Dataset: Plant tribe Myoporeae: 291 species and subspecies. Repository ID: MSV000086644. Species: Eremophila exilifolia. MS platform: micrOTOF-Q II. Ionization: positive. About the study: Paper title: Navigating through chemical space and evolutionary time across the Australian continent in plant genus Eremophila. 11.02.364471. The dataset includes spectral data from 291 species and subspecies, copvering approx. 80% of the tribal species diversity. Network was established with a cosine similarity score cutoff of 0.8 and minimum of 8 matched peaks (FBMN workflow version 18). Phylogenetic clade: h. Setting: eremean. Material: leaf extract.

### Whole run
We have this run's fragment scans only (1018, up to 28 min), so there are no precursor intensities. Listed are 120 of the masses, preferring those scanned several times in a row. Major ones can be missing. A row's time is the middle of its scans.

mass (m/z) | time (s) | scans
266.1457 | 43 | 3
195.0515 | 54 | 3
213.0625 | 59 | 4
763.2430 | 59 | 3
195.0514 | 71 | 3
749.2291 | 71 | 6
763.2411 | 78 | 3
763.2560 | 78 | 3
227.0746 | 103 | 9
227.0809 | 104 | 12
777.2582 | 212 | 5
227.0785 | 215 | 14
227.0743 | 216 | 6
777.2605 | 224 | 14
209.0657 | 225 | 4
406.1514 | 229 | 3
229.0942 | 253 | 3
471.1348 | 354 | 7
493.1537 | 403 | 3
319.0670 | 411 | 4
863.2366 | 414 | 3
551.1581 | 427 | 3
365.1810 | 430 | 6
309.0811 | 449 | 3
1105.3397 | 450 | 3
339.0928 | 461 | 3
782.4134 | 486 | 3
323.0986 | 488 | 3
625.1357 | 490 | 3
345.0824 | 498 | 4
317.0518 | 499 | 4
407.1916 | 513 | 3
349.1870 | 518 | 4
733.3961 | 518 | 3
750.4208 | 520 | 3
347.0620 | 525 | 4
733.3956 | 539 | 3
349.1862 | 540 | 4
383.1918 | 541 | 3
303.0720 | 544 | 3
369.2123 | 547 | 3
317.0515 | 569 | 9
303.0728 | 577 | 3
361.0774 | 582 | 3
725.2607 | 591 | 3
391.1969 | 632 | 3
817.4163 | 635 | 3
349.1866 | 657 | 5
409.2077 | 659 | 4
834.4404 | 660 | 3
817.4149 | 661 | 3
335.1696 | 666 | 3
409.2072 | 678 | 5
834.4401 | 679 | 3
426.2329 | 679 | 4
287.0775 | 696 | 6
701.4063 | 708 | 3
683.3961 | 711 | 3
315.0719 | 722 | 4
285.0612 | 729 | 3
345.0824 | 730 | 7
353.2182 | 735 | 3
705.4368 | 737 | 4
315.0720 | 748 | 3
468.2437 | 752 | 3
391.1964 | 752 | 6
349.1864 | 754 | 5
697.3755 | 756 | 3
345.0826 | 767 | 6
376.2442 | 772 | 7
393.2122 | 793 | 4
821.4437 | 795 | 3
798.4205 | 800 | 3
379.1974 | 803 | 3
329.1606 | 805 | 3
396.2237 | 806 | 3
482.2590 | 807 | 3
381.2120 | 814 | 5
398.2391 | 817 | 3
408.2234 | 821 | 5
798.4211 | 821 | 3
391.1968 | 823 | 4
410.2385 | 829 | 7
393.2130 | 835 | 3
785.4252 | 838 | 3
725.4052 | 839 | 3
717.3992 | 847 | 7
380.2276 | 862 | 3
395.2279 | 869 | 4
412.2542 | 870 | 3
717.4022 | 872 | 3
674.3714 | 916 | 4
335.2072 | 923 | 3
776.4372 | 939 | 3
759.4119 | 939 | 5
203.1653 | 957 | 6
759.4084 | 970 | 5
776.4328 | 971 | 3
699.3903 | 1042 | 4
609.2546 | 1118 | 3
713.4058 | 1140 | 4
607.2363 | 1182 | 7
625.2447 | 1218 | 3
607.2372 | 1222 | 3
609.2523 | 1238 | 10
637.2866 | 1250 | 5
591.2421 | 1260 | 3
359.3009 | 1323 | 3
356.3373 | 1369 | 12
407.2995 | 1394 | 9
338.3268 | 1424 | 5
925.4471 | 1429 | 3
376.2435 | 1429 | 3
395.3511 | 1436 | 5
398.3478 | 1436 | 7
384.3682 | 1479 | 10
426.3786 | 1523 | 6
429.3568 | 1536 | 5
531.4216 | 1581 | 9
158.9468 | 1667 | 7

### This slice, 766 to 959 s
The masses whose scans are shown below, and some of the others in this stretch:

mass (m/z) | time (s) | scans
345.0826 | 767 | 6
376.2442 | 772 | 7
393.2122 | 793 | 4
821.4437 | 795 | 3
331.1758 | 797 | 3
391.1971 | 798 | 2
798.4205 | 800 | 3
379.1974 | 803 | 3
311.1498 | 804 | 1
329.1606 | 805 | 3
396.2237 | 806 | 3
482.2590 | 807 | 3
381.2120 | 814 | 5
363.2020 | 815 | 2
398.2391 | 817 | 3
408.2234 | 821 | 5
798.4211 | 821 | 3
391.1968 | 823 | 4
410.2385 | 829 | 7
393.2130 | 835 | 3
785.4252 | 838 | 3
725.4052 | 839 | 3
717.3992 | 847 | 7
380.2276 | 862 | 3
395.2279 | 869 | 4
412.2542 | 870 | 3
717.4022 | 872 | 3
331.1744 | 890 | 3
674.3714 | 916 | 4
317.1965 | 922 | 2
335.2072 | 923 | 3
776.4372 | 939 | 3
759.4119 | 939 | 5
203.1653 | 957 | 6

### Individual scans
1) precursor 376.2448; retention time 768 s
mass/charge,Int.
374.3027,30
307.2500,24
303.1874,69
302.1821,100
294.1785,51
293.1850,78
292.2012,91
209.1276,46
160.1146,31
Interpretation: Best ion formula, uncertain: C22H34NO4+. This scan alone may not settle the call.

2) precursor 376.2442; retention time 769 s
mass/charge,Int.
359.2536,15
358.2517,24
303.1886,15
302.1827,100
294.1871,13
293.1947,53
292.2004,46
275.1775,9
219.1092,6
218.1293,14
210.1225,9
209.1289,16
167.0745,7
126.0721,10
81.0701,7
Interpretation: Best ion formula, uncertain: C22H34NO4+. This scan alone may not settle the call.

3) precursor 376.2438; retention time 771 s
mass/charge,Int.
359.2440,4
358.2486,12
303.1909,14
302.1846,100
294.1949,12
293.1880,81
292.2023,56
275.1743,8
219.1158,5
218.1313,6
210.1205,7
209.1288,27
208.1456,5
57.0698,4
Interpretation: Best ion formula, uncertain: C22H34NO4+. This scan alone may not settle the call.
Fragment ions:
- 57.0698: C4H9+
- 293.1880: C21H25O+

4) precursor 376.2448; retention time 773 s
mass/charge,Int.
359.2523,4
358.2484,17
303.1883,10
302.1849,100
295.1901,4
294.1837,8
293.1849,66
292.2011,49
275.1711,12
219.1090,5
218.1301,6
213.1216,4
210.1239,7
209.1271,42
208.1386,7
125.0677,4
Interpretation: Best ion formula, uncertain: C22H34NO4+. This scan alone may not settle the call.
Fragment ions:
- 294.1837: C20H24NO+

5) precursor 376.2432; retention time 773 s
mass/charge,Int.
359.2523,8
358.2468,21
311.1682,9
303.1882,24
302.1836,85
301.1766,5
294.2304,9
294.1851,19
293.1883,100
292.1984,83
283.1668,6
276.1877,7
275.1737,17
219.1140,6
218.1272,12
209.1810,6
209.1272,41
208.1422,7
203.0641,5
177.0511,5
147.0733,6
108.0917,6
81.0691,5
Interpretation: Best ion formula, uncertain: C22H34NO4+. This scan alone may not settle the call.

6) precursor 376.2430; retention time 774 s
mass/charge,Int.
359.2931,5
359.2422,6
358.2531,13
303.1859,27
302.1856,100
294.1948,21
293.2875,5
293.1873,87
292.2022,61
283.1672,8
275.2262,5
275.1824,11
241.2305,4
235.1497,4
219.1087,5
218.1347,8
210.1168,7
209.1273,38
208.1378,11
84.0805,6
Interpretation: Best ion formula, uncertain: C22H34NO4+. This scan alone may not settle the call.
Fragment ions:
- 84.0805: C5H10N+
- 275.1824: C21H23+
- 283.1672: C19H23O2+
- 293.1873: C21H25O+

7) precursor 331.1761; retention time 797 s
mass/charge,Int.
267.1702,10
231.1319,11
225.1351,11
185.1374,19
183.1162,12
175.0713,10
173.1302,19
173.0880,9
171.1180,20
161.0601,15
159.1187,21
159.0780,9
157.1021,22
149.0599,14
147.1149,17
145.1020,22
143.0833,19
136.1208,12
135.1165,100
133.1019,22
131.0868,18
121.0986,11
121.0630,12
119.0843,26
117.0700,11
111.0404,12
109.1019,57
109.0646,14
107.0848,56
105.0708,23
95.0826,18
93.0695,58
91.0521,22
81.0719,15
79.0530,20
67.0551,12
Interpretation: Best ion formula, uncertain: C16H27O7+. This spectrum alone may not be enough to confirm it.
Fragment ions:
- 67.0551: C5H7+
- 79.0530: C6H7+
- 93.0695: C7H9+
- 105.0708: C8H9+
- 107.0848: C8H11+
- 109.0646: C7H9O+
- 109.1019: C8H13+
- 117.0700: C9H9+
- 119.0843: C9H11+
- 121.0630: C8H9O+
- 131.0868: C10H11+
- 133.1019: C10H13+
- 135.1165: C10H15+
- 145.1020: C11H13+
- 147.1149: C11H15+
- 149.0599: C9H9O2+
- 157.1021: C12H13+
- 161.0601: C10H9O2+
- 171.1180: C13H15+
- 183.1162: C14H15+
- 225.1351: C9H21O6+

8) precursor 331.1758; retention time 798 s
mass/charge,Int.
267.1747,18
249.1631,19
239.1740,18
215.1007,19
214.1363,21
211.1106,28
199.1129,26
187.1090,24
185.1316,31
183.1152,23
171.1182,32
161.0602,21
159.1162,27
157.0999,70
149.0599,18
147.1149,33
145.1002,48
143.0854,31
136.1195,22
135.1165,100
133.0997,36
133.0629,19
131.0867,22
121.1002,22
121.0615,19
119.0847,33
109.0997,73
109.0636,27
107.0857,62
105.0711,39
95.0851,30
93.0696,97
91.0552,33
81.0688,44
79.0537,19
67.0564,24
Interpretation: Best ion formula, uncertain: C16H27O7+. This spectrum alone may not be enough to confirm it.
Fragment ions:
- 79.0537: C6H7+
- 81.0688: C6H9+
- 91.0552: C7H7+
- 93.0696: C7H9+
- 95.0851: C7H11+
- 105.0711: C8H9+
- 107.0857: C8H11+
- 109.0636: C7H9O+
- 109.0997: C8H13+
- 119.0847: C9H11+
- 121.1002: C9H13+
- 131.0867: C10H11+
- 133.0629: C9H9O+
- 133.0997: C10H13+
- 135.1165: C10H15+
- 143.0854: C11H11+
- 145.1002: C11H13+
- 147.1149: C11H15+
- 149.0599: C9H9O2+
- 157.0999: C12H13+
- 159.1162: C12H15+
- 161.0602: C10H9O2+
- 171.1182: C13H15+
- 183.1152: C14H15+
- 185.1316: C14H17+
- 199.1129: C14H15O+
- 211.1106: C15H15O+

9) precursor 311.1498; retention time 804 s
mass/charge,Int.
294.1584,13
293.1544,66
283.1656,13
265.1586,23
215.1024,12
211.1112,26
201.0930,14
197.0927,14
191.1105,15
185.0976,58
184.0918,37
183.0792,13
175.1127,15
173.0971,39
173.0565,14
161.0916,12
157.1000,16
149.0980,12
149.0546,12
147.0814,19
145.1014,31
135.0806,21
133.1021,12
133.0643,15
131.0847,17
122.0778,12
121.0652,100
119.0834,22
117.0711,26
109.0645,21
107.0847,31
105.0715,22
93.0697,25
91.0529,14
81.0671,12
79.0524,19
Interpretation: Composition C16H23O6+; not identified further.
Fragment ions:
- 79.0524: C6H7+
- 91.0529: C7H7+
- 93.0697: C7H9+
- 105.0715: C8H9+
- 107.0847: C8H11+
- 109.0645: C7H9O+
- 117.0711: C9H9+
- 121.0652: C8H9O+
- 131.0847: C10H11+
- 133.0643: C9H9O+
- 133.1021: C10H13+
- 135.0806: C9H11O+
- 145.1014: C11H13+
- 147.0814: C10H11O+
- 157.1000: C12H13+
- 173.0971: C12H13O+
- 175.1127: C12H15O+
- 183.0792: C13H11O+
- 185.0976: C13H13O+
- 201.0930: C13H13O2+
- 211.1112: C15H15O+

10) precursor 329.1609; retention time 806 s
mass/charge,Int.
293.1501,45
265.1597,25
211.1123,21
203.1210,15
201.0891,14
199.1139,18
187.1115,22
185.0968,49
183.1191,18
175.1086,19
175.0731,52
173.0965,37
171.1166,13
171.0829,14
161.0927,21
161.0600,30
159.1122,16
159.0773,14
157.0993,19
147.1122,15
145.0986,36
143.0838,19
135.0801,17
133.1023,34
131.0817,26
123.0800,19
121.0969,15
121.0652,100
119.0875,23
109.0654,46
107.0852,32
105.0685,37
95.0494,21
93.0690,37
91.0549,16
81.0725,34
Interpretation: Best ion formula, uncertain: C16H25O7+. Another ion of the same compound would help confirm this.
Fragment ions:
- 91.0549: C7H7+
- 93.0690: C7H9+
- 95.0494: C6H7O+
- 105.0685: C8H9+
- 107.0852: C8H11+
- 109.0654: C7H9O+
- 121.0652: C8H9O+
- 123.0800: C8H11O+
- 133.1023: C10H13+
- 135.0801: C9H11O+
- 143.0838: C11H11+
- 157.0993: C12H13+
- 161.0600: C10H9O2+
- 171.1166: C13H15+
- 173.0965: C12H13O+
- 175.0731: C11H11O2+
- 185.0968: C13H13O+
- 187.1115: C13H15O+
- 201.0891: C13H13O2+
- 211.1123: C15H15O+

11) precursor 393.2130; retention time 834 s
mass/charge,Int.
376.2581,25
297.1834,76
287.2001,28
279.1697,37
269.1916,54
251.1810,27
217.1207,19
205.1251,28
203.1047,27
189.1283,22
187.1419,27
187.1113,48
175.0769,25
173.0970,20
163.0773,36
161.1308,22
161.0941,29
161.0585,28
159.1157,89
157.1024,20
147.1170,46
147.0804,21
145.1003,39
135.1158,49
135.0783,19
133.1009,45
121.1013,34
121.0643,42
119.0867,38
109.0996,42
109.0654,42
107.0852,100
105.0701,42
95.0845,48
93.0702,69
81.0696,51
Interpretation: Best ion formula, uncertain: C24H29N2O3+. This spectrum alone may not be enough to confirm it.
Fragment ions:
- 81.0696: C6H9+
- 93.0702: C7H9+
- 95.0845: C7H11+
- 105.0701: C8H9+
- 107.0852: C8H11+
- 109.0654: C7H9O+
- 109.0996: C8H13+
- 119.0867: C9H11+
- 121.0643: C8H9O+
- 121.1013: C9H13+
- 133.1009: C10H13+
- 135.1158: C10H15+
- 145.1003: C11H13+
- 147.0804: C10H11O+
- 147.1170: C11H15+
- 157.1024: C12H13+
- 159.1157: C12H15+
- 161.0585: C10H9O2+
- 161.0941: C11H13O+
- 161.1308: C12H17+
- 173.0970: C12H13O+
- 175.0769: C11H11O2+
- 187.1113: C13H15O+
- 187.1419: C9H19N2O2+
- 189.1283: C13H17O+
- 203.1047: C13H15O2+
- 217.1207: C14H17O2+
- 251.1810: C19H23+
- 269.1916: C19H25O+
- 279.1697: C15H23N2O3+
- 297.1834: C20H25O2+ (loss of C4H4N2O)
Ranked candidates for C24H28N2O3 [M+H]+:
- 0.38 Alternarizine A, CC(C)=CCOc1ccc(CC2NC(=O)C(Cc3ccccc3)N(C)C2=O)cc1
- 0.62 not listed

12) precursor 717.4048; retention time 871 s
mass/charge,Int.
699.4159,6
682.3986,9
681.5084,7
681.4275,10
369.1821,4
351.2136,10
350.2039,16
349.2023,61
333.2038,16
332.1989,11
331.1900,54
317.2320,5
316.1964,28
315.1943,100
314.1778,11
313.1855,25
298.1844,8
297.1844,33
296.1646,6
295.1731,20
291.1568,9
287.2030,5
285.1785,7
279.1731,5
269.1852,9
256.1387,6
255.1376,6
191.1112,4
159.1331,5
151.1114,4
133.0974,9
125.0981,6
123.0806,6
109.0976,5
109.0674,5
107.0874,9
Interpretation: Best ion formula, uncertain: C36H61O14+.
Fragment ions:
- 123.0806: C8H11O+
- 151.1114: C10H15O+
- 255.1376: C17H19O2+
- 279.1731: C20H23O+
- 287.2030: C19H27O2+
- 291.1568: C17H23O4+
- 295.1731: C13H27O7+
- 297.1844: C20H25O2+
- 313.1855: C13H29O8+
- 315.1943: C20H27O3+
- 317.2320: C17H33O5+
- 331.1900: C20H27O4+
- 333.2038: C20H29O4+
- 349.2023: C20H29O5+
- 369.1821: C26H25O2+

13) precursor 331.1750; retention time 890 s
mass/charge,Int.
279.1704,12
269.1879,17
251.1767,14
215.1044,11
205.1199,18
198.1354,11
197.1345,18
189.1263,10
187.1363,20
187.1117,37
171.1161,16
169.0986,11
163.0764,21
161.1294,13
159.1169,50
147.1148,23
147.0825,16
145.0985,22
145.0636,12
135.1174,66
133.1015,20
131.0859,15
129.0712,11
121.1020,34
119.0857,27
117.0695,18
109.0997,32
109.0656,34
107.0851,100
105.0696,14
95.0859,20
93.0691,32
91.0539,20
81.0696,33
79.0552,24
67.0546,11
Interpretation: Best ion formula, uncertain: C16H27O7+. This spectrum alone may not be enough to confirm it.
Fragment ions:
- 67.0546: C5H7+
- 79.0552: C6H7+
- 81.0696: C6H9+
- 91.0539: C7H7+
- 93.0691: C7H9+
- 95.0859: C7H11+
- 105.0696: C8H9+
- 107.0851: C8H11+
- 109.0656: C7H9O+
- 109.0997: C8H13+
- 117.0695: C9H9+
- 119.0857: C9H11+
- 121.1020: C9H13+
- 129.0712: C10H9+
- 131.0859: C10H11+
- 133.1015: C10H13+
- 135.1174: C10H15+
- 145.0636: C10H9O+
- 147.1148: C11H15+
- 159.1169: C12H15+
- 163.0764: C10H11O2+
- 171.1161: C13H15+
- 187.1117: C13H15O+
- 189.1263: C13H17O+
- 197.1345: C15H17+
- 205.1199: C13H17O2+
- 215.1044: C14H15O2+

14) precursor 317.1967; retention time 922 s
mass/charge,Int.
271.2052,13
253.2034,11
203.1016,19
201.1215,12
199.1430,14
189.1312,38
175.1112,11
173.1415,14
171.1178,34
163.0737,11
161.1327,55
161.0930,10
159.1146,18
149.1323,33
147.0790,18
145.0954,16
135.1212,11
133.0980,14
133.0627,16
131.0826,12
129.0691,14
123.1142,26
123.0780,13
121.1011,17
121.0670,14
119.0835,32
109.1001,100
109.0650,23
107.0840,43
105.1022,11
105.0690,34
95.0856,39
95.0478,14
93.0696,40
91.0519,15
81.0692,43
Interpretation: Best ion formula, uncertain: C16H29O6+. This scan alone may not settle the call.
Fragment ions:
- 81.0692: C6H9+
- 93.0696: C7H9+
- 95.0478: C6H7O+
- 95.0856: C7H11+
- 105.0690: C8H9+
- 107.0840: C8H11+
- 109.0650: C7H9O+
- 109.1001: C8H13+
- 121.1011: C9H13+
- 129.0691: C10H9+
- 147.0790: C10H11O+
- 149.1323: C11H17+
- 161.1327: C12H17+
- 163.0737: C10H11O2+
- 171.1178: C13H15+

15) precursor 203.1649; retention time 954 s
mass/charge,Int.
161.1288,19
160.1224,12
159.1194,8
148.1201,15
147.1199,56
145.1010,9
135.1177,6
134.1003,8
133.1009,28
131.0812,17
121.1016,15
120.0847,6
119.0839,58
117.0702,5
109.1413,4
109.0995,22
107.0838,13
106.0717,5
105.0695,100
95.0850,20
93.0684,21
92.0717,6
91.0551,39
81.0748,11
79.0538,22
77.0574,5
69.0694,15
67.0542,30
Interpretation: Composition C11H23O3+; not identified further.
Fragment ions:
- 67.0542: C5H7+
- 69.0694: C5H9+
- 79.0538: C6H7+
- 91.0551: C7H7+
- 93.0684: C7H9+
- 95.0850: C7H11+
- 105.0695: C8H9+
- 107.0838: C8H11+
- 109.0995: C8H13+
- 119.0839: C9H11+
- 121.1016: C9H13+
- 133.1009: C10H13+
- 135.1177: C10H15+

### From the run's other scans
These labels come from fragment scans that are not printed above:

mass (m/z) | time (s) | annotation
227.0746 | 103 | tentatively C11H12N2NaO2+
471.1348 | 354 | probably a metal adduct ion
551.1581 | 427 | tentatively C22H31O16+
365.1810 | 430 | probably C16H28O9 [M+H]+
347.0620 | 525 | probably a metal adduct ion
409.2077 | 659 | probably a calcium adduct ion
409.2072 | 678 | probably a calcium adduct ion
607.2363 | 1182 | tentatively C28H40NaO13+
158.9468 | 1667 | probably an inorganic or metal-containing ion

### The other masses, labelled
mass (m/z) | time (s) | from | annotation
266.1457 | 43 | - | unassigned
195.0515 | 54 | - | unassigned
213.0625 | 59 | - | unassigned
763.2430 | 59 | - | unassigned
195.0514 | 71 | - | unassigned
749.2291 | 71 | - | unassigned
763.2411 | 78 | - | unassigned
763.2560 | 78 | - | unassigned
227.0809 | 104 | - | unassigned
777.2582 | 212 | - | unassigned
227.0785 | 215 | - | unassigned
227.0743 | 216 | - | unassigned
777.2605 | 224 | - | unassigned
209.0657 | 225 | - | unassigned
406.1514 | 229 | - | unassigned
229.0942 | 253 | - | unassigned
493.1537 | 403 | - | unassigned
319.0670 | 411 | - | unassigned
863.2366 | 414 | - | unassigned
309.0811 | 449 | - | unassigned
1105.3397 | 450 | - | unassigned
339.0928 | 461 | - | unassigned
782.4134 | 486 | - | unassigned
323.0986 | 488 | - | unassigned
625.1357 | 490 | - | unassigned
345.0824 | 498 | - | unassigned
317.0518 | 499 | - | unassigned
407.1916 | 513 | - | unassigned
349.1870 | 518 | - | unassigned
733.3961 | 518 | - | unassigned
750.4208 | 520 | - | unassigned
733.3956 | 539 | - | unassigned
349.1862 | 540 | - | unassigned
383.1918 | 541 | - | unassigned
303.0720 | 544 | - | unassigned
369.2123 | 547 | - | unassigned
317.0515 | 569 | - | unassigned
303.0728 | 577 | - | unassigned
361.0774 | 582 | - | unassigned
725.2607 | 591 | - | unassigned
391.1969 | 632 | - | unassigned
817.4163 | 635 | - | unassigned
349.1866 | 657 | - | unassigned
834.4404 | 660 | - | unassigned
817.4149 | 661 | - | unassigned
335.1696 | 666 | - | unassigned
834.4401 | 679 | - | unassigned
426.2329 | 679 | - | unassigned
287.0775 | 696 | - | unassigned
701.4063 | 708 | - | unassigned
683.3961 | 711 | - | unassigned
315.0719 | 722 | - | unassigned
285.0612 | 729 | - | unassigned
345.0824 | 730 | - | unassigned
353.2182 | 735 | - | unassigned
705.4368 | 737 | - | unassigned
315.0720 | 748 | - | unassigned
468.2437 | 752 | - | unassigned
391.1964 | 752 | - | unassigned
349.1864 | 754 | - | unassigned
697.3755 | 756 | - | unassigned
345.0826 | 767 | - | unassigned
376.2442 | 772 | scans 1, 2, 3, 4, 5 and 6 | tentatively C22H34NO4+
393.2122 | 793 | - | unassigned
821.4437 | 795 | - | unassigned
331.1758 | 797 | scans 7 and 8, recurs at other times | tentatively C16H27O7+ (perhaps background, or a peak's tail)
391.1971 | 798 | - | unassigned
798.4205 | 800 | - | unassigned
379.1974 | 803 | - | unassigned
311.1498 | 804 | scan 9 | C16H23O6+
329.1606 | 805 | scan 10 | tentatively C16H25O7+
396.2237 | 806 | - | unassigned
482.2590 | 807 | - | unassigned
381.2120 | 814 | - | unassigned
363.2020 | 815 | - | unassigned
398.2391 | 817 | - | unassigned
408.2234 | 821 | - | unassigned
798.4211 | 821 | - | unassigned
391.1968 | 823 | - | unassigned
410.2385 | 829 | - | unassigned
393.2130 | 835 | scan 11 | tentatively C24H29N2O3+
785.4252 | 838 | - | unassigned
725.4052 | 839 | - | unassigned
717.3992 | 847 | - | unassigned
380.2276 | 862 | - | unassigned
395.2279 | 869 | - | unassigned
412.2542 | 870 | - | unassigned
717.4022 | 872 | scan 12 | tentatively C36H61O14+
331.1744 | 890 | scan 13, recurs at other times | tentatively C16H27O7+ (perhaps background, or a peak's tail)
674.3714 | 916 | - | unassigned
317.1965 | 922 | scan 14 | tentatively C16H29O6+
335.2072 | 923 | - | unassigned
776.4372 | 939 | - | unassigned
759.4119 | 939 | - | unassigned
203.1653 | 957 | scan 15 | C11H23O3+
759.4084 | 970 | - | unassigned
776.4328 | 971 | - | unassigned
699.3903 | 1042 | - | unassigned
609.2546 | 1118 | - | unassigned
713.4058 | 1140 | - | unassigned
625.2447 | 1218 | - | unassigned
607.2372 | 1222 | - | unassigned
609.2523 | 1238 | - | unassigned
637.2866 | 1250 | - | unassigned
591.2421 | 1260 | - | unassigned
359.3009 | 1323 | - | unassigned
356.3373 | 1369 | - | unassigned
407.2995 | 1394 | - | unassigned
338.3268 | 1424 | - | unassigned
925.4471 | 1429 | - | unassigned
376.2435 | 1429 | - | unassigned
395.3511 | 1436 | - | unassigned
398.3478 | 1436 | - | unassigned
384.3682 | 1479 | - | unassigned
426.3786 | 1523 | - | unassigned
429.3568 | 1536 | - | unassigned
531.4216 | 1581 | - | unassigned